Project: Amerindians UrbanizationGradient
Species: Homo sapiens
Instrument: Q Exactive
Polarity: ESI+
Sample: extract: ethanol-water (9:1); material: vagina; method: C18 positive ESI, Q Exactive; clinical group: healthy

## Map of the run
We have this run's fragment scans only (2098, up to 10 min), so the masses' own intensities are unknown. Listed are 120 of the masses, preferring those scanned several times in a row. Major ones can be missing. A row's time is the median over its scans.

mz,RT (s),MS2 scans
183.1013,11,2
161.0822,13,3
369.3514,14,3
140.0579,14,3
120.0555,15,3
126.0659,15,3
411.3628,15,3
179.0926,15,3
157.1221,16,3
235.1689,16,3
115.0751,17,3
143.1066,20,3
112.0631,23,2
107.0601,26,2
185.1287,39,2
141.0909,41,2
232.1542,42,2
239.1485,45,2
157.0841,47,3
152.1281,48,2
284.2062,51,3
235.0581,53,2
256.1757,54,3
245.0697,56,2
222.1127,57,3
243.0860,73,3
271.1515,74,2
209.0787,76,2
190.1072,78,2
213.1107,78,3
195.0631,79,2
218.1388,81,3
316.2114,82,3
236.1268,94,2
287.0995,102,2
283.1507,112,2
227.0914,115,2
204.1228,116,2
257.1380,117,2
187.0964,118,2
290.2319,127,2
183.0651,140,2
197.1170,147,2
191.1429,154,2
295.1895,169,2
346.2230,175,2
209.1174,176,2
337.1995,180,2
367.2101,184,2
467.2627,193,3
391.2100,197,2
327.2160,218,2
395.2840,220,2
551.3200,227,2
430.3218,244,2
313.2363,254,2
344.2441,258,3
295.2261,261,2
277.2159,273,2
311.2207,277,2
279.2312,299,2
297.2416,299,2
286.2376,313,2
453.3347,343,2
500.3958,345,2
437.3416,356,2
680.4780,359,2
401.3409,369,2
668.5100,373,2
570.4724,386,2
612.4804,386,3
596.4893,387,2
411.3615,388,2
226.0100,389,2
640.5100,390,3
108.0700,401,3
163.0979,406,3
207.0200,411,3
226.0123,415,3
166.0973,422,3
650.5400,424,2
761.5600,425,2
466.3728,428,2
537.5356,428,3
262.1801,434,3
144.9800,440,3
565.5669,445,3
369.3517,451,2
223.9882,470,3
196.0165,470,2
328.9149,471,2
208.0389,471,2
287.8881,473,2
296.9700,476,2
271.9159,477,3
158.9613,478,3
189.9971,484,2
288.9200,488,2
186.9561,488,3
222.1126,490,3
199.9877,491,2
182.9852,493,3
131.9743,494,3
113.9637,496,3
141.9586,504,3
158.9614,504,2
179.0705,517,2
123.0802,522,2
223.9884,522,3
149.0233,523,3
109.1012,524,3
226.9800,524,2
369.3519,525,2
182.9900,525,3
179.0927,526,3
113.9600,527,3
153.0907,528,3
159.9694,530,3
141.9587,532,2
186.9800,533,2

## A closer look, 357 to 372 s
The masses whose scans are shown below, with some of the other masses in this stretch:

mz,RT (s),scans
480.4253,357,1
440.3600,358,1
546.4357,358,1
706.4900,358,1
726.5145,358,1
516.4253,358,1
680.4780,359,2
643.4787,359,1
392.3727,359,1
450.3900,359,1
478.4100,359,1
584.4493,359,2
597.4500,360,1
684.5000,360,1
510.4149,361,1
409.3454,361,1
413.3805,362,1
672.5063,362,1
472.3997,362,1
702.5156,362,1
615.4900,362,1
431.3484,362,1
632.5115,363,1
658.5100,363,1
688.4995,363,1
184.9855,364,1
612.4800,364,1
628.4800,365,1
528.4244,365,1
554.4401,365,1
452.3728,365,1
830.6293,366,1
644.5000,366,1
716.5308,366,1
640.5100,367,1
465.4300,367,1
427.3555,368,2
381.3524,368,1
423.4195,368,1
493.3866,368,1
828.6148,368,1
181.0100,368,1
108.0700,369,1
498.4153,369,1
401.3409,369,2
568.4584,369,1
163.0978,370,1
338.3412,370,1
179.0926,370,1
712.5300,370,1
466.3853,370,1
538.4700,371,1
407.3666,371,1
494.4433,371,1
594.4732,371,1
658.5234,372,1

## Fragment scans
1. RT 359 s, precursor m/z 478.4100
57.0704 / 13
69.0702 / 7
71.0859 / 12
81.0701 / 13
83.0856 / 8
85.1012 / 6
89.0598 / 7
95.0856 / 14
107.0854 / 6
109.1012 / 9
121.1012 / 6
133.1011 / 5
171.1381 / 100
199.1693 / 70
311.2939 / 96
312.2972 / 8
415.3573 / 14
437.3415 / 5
Ion C26H56NO6+, likely [M+NH4]+ of C26H52O6; structure open. Estimated probability 0.97.
Assigned peaks:
  199.1693 C12H23O2+
  171.1381 C10H19O2+
  109.1012 C8H13+
  107.0854 C8H11+
  95.0856 C7H11+
  85.1012 C6H13+
  83.0856 C6H11+
  81.0701 C6H9+
  71.0859 C5H11+
  69.0702 C5H9+
  57.0704 C4H9+
Chance of each structure for C26H52O6 [M+NH4]+:
  2-[2-[2-(2-octoxyethoxy)ethoxy]ethoxy]ethyl decanoate, CCCCCCCCCC(=O)OCCOCCOCCOCCOCCCCCCCC, p=8%
  2-[2-[2-(2-hydroxyethoxy)ethoxy]ethoxy]ethyl octadecanoate, CCCCCCCCCCCCCCCCCC(=O)OCCOCCOCCOCCO, p=6%
  2-[2-[2-(2-decoxyethoxy)ethoxy]ethoxy]ethyl octanoate, CCCCCCCCCCOCCOCCOCCOCCOC(=O)CCCCCCC, p=4%
  none of these, p=82%

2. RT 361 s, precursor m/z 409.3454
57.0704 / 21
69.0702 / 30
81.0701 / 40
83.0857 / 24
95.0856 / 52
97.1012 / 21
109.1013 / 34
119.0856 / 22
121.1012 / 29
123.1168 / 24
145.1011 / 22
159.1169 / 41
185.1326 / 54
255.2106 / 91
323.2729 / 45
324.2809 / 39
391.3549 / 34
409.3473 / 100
Tentative composition C29H45O+. Estimated probability 0.77.
Assigned peaks:
  409.3473 C29H45O+ (precursor)
  324.2809 C24H36+•
  323.2729 C24H35+
  255.2106 C19H27+
  185.1326 C14H17+
  159.1169 C12H15+
  145.1011 C11H13+
  123.1168 C9H15+
  119.0856 C9H11+
  109.1013 C8H13+
  97.1012 C7H13+
  95.0856 C7H11+
  83.0857 C6H11+
  81.0701 C6H9+
  69.0702 C5H9+
  57.0704 C4H9+

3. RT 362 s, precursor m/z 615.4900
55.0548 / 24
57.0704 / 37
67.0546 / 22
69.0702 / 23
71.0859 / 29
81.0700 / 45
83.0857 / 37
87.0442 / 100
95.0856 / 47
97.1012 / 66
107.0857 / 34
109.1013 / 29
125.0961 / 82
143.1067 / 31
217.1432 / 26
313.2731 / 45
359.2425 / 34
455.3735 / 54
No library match. Ranked ion formulas (unconfirmed): C34H67N2O7+, score 0.28. By mass alone: 109.1013 C8H13+, 107.0857 C8H11+, 97.1012 C7H13+, 95.0856 C7H11+, 87.0442 C4H7O2+, 83.0857 C6H11+, 81.0700 C6H9+, 71.0859 C5H11+, 69.0702 C5H9+, 67.0546 C5H7+, 57.0704 C4H9+, 55.0548 C4H7+.

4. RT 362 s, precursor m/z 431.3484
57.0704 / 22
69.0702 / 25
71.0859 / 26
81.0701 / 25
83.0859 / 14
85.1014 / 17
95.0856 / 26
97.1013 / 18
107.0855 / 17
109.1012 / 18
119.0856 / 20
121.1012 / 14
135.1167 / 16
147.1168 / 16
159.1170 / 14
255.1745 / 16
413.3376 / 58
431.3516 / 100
Ion formula C28H47O3+; adduct and structure open. Estimated probability 0.99.
Assigned peaks:
  431.3516 C28H47O3+ (precursor)
  159.1170 C12H15+
  147.1168 C11H15+
  135.1167 C10H15+
  119.0856 C9H11+
  109.1012 C8H13+
  107.0855 C8H11+
  97.1013 C7H13+
  95.0856 C7H11+
  85.1014 C6H13+
  83.0859 C6H11+
  81.0701 C6H9+
  71.0859 C5H11+
  69.0702 C5H9+
  57.0704 C4H9+

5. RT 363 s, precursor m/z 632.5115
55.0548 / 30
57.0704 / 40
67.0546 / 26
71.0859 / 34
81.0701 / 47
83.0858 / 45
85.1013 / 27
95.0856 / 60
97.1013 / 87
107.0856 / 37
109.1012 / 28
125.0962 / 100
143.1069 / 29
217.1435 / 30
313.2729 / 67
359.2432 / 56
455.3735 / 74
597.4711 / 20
Tentative composition C35H70NO8+.
Assigned peaks:
  597.4711 C35H65O7+
  455.3735 C27H51O5+
  359.2432 C19H35O6+
  313.2729 C19H37O3+
  217.1435 C11H21O4+
  143.1069 C8H15O2+
  109.1012 C8H13+
  107.0856 C8H11+
  97.1013 C7H13+
  95.0856 C7H11+
  85.1013 C6H13+
  83.0858 C6H11+
  81.0701 C6H9+
  71.0859 C5H11+
  67.0546 C5H7+
  57.0704 C4H9+
  55.0548 C4H7+

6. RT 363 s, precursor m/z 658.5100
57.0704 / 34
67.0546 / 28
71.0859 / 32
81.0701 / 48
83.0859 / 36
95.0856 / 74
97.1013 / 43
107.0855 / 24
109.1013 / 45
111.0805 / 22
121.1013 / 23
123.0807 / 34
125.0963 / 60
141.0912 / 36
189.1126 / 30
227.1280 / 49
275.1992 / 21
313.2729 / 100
Tentative composition C33H72NO11+. This spectrum alone may not be enough to confirm it. Estimated probability 0.74.
Assigned peaks:
  313.2729 C19H37O3+
  275.1992 C18H27O2+
  227.1280 C12H19O4+
  189.1126 C9H17O4+
  141.0912 C8H13O2+
  111.0805 C7H11O+
  109.1013 C8H13+
  107.0855 C8H11+
  97.1013 C7H13+
  95.0856 C7H11+
  83.0859 C6H11+
  81.0701 C6H9+
  71.0859 C5H11+
  67.0546 C5H7+
  57.0704 C4H9+
Chance of each structure for C33H68O11 [M+NH4]+:
  C13-Alcohol-10-ethoxylate, CCCCCCCCCCCCCOCCOCCOCCOCCOCCOCCOCCOCCOCCOCCO, p=28%
  CC(C)CCCCCCCCCCOCCOCCOCCOCCOCCOCCOCCOCCOCCOCCO, p=4%
  none of these, p=68%

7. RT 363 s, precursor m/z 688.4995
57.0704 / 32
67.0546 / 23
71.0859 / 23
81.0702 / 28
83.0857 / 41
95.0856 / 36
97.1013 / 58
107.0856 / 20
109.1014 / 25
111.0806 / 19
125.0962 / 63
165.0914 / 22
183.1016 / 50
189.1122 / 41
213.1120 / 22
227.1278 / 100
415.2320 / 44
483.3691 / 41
Tentative composition C37H70NO10+.
Assigned peaks:
  483.3691 C28H51O6+
  415.2320 C21H35O8+
  227.1278 C12H19O4+
  213.1120 C11H17O4+
  189.1122 C9H17O4+
  183.1016 C10H15O3+
  165.0914 C10H13O2+
  111.0806 C7H11O+
  109.1014 C8H13+
  107.0856 C8H11+
  97.1013 C7H13+
  95.0856 C7H11+
  83.0857 C6H11+
  81.0702 C6H9+
  71.0859 C5H11+
  67.0546 C5H7+
  57.0704 C4H9+

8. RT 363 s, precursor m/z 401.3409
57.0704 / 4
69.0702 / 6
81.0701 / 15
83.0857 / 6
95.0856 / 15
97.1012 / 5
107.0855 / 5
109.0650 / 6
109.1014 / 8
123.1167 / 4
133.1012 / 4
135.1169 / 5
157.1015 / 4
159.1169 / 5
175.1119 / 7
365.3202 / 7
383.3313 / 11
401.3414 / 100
[M+H]+ of C27H44O2; probably 7-Oxocholesterol, CC(C)CCCC(C)C1CCC2C3C(=O)C=C4CC(O)CCC4(C)C3CCC12C or a near isomer. Estimated probability 0.76.
Assigned peaks:
  401.3414 C27H45O2+ (precursor)
  383.3313 C27H43O+
  365.3202 C27H41+
  175.1119 C12H15O+
  159.1169 C12H15+
  157.1015 C12H13+
  135.1169 C10H15+
  123.1167 C9H15+
  109.1014 C8H13+
  109.0650 C7H9O+
  107.0855 C8H11+
  97.1012 C7H13+
  95.0856 C7H11+
  83.0857 C6H11+
  81.0701 C6H9+
  69.0702 C5H9+
  57.0704 C4H9+
Chance of each structure for C27H44O2 [M+H]+:
  7-Oxocholesterol, CC(C)CCCC(C)C1CCC2C3C(=O)C=C4CC(O)CCC4(C)C3CCC12C, p=45%
  CC(C)CCCC(C)C1CCC2C3C(=O)C4OC45CCCCC5(C)C3CCC12C, p=6%
  7-Dehydrocholesterol 5,6-oxide, CC(C)CCCC(C)C1CCC2C3=CC4OC45CC(O)CCC5(C)C3CCC21C, p=4%
  none of these, p=45%

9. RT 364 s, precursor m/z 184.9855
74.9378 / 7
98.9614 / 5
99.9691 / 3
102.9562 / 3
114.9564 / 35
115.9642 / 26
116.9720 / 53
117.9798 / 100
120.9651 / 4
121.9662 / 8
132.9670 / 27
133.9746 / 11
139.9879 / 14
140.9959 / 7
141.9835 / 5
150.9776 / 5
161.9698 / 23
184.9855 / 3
Likely inorganic or metal-containing ion. Estimated probability 0.80.

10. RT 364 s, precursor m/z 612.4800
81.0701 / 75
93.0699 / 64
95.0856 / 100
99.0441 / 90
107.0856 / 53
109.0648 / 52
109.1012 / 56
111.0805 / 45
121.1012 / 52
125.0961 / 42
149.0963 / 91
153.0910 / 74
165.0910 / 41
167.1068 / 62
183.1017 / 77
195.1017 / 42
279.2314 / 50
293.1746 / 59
Tentative composition C35H66NO7+. Estimated probability 0.56.
Assigned peaks:
  293.1746 C17H25O4+
  279.2314 C18H31O2+
  195.1017 C11H15O3+
  183.1017 C10H15O3+
  167.1068 C10H15O2+
  165.0910 C10H13O2+
  153.0910 C9H13O2+
  149.0963 C10H13O+
  111.0805 C7H11O+
  109.1012 C8H13+
  109.0648 C7H9O+
  107.0856 C8H11+
  99.0441 C5H7O2+
  95.0856 C7H11+
  93.0699 C7H9+
  81.0701 C6H9+

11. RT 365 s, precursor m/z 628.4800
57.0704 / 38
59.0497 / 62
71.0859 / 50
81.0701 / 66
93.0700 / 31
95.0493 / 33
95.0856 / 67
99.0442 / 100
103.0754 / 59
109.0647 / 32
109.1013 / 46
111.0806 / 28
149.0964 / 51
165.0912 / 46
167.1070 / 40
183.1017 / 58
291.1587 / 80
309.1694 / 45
Tentative composition C35H66NO8+. Estimated probability 0.64.
Assigned peaks:
  309.1694 C17H25O5+
  291.1587 C17H23O4+
  183.1017 C10H15O3+
  167.1070 C10H15O2+
  165.0912 C10H13O2+
  149.0964 C10H13O+
  111.0806 C7H11O+
  109.1013 C8H13+
  109.0647 C7H9O+
  103.0754 C5H11O2+
  99.0442 C5H7O2+
  95.0856 C7H11+
  95.0493 C6H7O+
  93.0700 C7H9+
  81.0701 C6H9+
  71.0859 C5H11+
  59.0497 C3H7O+
  57.0704 C4H9+

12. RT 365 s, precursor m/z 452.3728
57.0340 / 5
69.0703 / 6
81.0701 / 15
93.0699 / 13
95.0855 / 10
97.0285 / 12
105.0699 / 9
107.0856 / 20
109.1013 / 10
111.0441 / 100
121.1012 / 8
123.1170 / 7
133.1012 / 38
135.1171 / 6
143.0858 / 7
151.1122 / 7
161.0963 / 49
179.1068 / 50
Tentative composition C27H50NO4+. Estimated probability 0.59.
Assigned peaks:
  179.1068 C11H15O2+
  161.0963 C11H13O+
  151.1122 C10H15O+
  143.0858 C11H11+
  135.1171 C10H15+
  123.1170 C9H15+
  111.0441 C6H7O2+
  109.1013 C8H13+
  107.0856 C8H11+
  105.0699 C8H9+
  97.0285 C5H5O2+
  95.0855 C7H11+
  93.0699 C7H9+
  81.0701 C6H9+
  69.0703 C5H9+
  57.0340 C3H5O+

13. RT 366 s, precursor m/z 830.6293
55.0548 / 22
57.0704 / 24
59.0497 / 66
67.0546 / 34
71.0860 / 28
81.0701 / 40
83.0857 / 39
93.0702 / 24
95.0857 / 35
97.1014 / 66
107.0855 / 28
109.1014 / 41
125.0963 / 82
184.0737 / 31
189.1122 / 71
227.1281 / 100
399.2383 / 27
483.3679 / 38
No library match. No formula scored well. By mass alone: 109.1014 C8H13+, 107.0855 C8H11+, 97.1014 C7H13+, 95.0857 C7H11+, 93.0702 C7H9+, 83.0857 C6H11+, 81.0701 C6H9+, 71.0860 C5H11+, 67.0546 C5H7+, 59.0497 C3H7O+, 57.0704 C4H9+, 55.0548 C4H7+.

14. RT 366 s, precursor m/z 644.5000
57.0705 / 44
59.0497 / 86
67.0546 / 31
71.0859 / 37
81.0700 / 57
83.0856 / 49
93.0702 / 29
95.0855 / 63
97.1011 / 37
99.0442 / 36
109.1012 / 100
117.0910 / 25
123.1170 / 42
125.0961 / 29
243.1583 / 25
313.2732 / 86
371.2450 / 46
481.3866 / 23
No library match. Ranked ion formulas (unconfirmed): C36H71NO6P+, score 0.56. The first would be C36H70NO6P as [M+H]+. If C36H71NO6P+: assigned ions: 313.2732 C19H37O3+, 123.1170 C9H15+, 117.0910 C6H13O2+, 109.1012 C8H13+, 99.0442 C5H7O2+, 97.1011 C7H13+, 95.0855 C7H11+, 93.0702 C7H9+, 83.0856 C6H11+, 81.0700 C6H9+, 71.0859 C5H11+, 67.0546 C5H7+, 59.0497 C3H7O+, 57.0705 C4H9+.

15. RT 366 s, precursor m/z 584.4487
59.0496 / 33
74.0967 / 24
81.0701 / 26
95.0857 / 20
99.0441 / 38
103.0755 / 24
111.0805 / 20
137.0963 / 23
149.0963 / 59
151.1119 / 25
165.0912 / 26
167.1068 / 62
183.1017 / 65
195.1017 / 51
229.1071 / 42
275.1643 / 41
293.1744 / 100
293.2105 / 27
Tentative composition C33H62NO7+. Estimated probability 0.58.
Assigned peaks:
  293.2105 C18H29O3+
  293.1744 C17H25O4+
  275.1643 C17H23O3+
  229.1071 C11H17O5+
  195.1017 C11H15O3+
  183.1017 C10H15O3+
  167.1068 C10H15O2+
  165.0912 C10H13O2+
  151.1119 C10H15O+
  149.0963 C10H13O+
  137.0963 C9H13O+
  111.0805 C7H11O+
  103.0755 C5H11O2+
  99.0441 C5H7O2+
  95.0857 C7H11+
  81.0701 C6H9+
  74.0967 C4H12N+
  59.0496 C3H7O+

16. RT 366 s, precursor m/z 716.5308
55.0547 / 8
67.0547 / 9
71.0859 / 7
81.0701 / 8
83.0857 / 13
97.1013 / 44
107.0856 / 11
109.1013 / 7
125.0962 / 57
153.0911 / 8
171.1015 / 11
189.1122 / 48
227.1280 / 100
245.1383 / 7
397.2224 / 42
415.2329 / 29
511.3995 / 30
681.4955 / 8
Tentative composition C39H74NO10+.
Assigned peaks:
  681.4955 C39H69O9+
  511.3995 C30H55O6+
  415.2329 C21H35O8+
  245.1383 C12H21O5+
  227.1280 C12H19O4+
  189.1122 C9H17O4+
  171.1015 C9H15O3+
  153.0911 C9H13O2+
  109.1013 C8H13+
  107.0856 C8H11+
  97.1013 C7H13+
  83.0857 C6H11+
  81.0701 C6H9+
  71.0859 C5H11+
  67.0547 C5H7+
  55.0547 C4H7+

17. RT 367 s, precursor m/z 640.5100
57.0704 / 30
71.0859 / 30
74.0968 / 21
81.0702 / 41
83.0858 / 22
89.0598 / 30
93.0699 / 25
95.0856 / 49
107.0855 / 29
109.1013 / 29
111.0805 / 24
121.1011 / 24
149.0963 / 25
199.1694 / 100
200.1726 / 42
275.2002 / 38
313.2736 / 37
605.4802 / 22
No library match. No formula scored well. By mass alone: 109.1013 C8H13+, 107.0855 C8H11+, 95.0856 C7H11+, 93.0699 C7H9+, 89.0598 C4H9O2+, 83.0858 C6H11+, 81.0702 C6H9+, 74.0968 C4H12N+, 71.0859 C5H11+, 57.0704 C4H9+.

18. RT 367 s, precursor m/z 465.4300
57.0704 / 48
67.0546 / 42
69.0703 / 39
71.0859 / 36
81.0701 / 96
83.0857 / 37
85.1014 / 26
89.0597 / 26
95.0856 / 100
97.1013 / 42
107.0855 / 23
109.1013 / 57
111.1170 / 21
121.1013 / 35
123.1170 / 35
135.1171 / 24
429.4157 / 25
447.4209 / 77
Ion formula C30H57O3+; adduct and structure open. This scan alone may not settle the call. Estimated probability 0.95.
Assigned peaks:
  447.4209 C30H55O2+
  135.1171 C10H15+
  123.1170 C9H15+
  111.1170 C8H15+
  109.1013 C8H13+
  107.0855 C8H11+
  97.1013 C7H13+
  95.0856 C7H11+
  85.1014 C6H13+
  83.0857 C6H11+
  81.0701 C6H9+
  71.0859 C5H11+
  69.0703 C5H9+
  67.0546 C5H7+
  57.0704 C4H9+

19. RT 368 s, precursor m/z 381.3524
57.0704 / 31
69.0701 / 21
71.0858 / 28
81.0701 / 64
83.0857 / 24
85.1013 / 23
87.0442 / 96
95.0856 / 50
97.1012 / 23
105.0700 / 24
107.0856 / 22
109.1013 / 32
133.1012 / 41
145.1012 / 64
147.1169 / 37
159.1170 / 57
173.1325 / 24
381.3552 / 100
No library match. No formula scored well. By mass alone: 173.1325 C13H17+, 159.1170 C12H15+, 147.1169 C11H15+, 145.1012 C11H13+, 109.1013 C8H13+, 107.0856 C8H11+, 105.0700 C8H9+, 97.1012 C7H13+, 95.0856 C7H11+, 87.0442 C4H7O2+, 85.1013 C6H13+, 83.0857 C6H11+, 81.0701 C6H9+, 71.0858 C5H11+, 69.0701 C5H9+, 57.0704 C4H9+.

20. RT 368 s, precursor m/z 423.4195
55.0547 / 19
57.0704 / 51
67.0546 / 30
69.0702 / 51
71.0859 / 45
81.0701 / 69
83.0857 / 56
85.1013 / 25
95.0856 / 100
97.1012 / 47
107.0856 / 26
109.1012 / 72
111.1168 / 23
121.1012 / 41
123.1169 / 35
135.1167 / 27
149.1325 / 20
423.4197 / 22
Ion C28H55O2+, likely [M+H]+ of C28H54O2; structure open. Estimated probability 0.88.
Assigned peaks:
  423.4197 C28H55O2+ (precursor)
  149.1325 C11H17+
  135.1167 C10H15+
  123.1169 C9H15+
  111.1168 C8H15+
  109.1012 C8H13+
  107.0856 C8H11+
  97.1012 C7H13+
  95.0856 C7H11+
  85.1013 C6H13+
  83.0857 C6H11+
  81.0701 C6H9+
  71.0859 C5H11+
  69.0702 C5H9+
  67.0546 C5H7+
  57.0704 C4H9+
  55.0547 C4H7+

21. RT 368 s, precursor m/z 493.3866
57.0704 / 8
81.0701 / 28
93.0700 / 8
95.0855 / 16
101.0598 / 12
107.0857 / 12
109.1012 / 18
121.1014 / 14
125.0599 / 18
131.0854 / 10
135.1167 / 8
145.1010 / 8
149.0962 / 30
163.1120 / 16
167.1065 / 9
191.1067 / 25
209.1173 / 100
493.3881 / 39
Tentative composition C30H53O5+. Another ion of the same compound would help confirm this. Estimated probability 0.54.
Assigned peaks:
  493.3881 C30H53O5+ (precursor)
  209.1173 C12H17O3+
  191.1067 C12H15O2+
  167.1065 C10H15O2+
  163.1120 C11H15O+
  149.0962 C10H13O+
  145.1010 C11H13+
  135.1167 C10H15+
  131.0854 C10H11+
  125.0599 C7H9O2+
  109.1012 C8H13+
  107.0857 C8H11+
  101.0598 C5H9O2+
  95.0855 C7H11+
  93.0700 C7H9+
  81.0701 C6H9+
  57.0704 C4H9+

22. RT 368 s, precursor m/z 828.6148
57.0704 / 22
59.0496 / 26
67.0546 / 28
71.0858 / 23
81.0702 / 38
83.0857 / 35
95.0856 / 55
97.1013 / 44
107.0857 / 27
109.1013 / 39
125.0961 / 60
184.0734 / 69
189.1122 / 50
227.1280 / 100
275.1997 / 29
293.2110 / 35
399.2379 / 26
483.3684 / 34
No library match. No formula scored well. By mass alone: 109.1013 C8H13+, 107.0857 C8H11+, 97.1013 C7H13+, 95.0856 C7H11+, 83.0857 C6H11+, 81.0702 C6H9+, 71.0858 C5H11+, 67.0546 C5H7+, 59.0496 C3H7O+, 57.0704 C4H9+.

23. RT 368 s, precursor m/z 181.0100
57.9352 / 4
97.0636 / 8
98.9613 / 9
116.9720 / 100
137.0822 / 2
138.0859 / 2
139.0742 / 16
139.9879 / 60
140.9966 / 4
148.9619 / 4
Likely inorganic or metal-containing ion. This scan alone may not settle the call. Estimated probability 0.76.

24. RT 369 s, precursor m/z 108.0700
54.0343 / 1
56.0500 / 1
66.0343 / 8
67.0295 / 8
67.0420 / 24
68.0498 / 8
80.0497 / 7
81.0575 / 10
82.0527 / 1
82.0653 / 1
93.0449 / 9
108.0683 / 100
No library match. No formula scored well. By mass alone: 93.0449 C5H5N2+, 80.0497 C5H6N+, 68.0498 C4H6N+, 67.0295 C3H3N2+, 66.0343 C4H4N+.

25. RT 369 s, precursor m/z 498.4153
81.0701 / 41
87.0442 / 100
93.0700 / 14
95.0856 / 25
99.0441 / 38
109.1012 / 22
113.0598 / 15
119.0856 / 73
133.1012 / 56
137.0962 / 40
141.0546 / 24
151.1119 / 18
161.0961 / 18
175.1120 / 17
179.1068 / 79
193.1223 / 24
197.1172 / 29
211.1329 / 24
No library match. Ranked ion formulas (unconfirmed): C29H56NO5+, score 0.76. If C29H56NO5+: assigned ions: 211.1329 C12H19O3+, 197.1172 C11H17O3+, 193.1223 C12H17O2+, 179.1068 C11H15O2+, 175.1120 C12H15O+, 161.0961 C11H13O+, 151.1119 C10H15O+, 141.0546 C7H9O3+, 137.0962 C9H13O+, 119.0856 C9H11+, 113.0598 C6H9O2+, 109.1012 C8H13+, 99.0441 C5H7O2+, 95.0856 C7H11+, 93.0700 C7H9+, 87.0442 C4H7O2+, 81.0701 C6H9+.

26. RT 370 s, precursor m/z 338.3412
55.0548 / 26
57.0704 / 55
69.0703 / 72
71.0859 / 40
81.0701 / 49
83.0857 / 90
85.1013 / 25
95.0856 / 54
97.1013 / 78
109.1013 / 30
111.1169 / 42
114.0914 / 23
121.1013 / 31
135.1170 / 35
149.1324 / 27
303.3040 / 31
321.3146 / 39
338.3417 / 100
Ion C22H44NO+, likely [M+H]+ of C22H43NO; structure open. Estimated probability 0.95.
Assigned peaks:
  338.3417 C22H44NO+ (precursor)
  321.3146 C22H41O+
  303.3040 C22H39+
  149.1324 C11H17+
  135.1170 C10H15+
  114.0914 C6H12NO+
  111.1169 C8H15+
  109.1013 C8H13+
  97.1013 C7H13+
  95.0856 C7H11+
  85.1013 C6H13+
  83.0857 C6H11+
  81.0701 C6H9+
  71.0859 C5H11+
  69.0703 C5H9+
  57.0704 C4H9+
  55.0548 C4H7+

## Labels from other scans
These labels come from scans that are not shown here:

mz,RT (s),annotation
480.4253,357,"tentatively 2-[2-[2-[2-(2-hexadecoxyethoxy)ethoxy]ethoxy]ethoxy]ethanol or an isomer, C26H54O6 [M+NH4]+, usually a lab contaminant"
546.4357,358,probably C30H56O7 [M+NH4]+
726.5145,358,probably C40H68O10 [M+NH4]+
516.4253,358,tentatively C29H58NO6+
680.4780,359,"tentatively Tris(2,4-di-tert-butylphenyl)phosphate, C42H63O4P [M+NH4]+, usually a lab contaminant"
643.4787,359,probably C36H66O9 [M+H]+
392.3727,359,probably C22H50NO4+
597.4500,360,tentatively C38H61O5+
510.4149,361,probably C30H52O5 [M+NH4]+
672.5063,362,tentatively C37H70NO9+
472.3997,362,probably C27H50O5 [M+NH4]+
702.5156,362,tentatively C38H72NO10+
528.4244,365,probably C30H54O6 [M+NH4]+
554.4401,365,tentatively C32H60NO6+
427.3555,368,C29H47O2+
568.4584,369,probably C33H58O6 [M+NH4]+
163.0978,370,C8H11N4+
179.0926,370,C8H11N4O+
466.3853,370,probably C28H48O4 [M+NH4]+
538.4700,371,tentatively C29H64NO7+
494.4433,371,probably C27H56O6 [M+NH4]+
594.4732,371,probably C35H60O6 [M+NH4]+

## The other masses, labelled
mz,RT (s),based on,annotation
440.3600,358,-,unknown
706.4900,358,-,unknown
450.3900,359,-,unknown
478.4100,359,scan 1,probably C26H52O6 [M+NH4]+
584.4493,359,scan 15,tentatively C33H62NO7+
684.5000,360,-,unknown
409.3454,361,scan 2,tentatively C29H45O+
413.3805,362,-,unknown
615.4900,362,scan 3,unknown
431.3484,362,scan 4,C28H47O3+
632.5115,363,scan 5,tentatively C35H70NO8+
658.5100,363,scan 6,tentatively C33H72NO11+
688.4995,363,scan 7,tentatively C37H70NO10+
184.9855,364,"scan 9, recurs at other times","probably an inorganic or metal-containing ion (perhaps background, or a peak's tail)"
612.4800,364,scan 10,tentatively C35H66NO7+
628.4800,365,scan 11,tentatively C35H66NO8+
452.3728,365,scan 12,tentatively C27H50NO4+
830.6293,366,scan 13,unknown
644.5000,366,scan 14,unknown
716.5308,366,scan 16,tentatively C39H74NO10+
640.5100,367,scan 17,unknown
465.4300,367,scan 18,probably C30H57O3+
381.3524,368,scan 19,unknown
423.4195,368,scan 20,probably C28H54O2 [M+H]+
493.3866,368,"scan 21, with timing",probably [M+H-H2O]+ of the molecule that gives 528.4244 (C30H54O6)
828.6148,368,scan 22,unknown
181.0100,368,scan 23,probably an inorganic or metal-containing ion
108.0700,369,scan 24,unknown
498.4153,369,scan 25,unknown
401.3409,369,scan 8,"likely 7-Oxocholesterol or an isomer, C27H44O2 [M+H]+"
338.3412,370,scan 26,probably C22H43NO [M+H]+
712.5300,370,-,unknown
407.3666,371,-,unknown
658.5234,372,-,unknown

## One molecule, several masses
- At 365 s, 2 masses probably come from one molecule, C30H54O6: 528.4244 [M+NH4]+ and 493.3866 [M+H-H2O]+.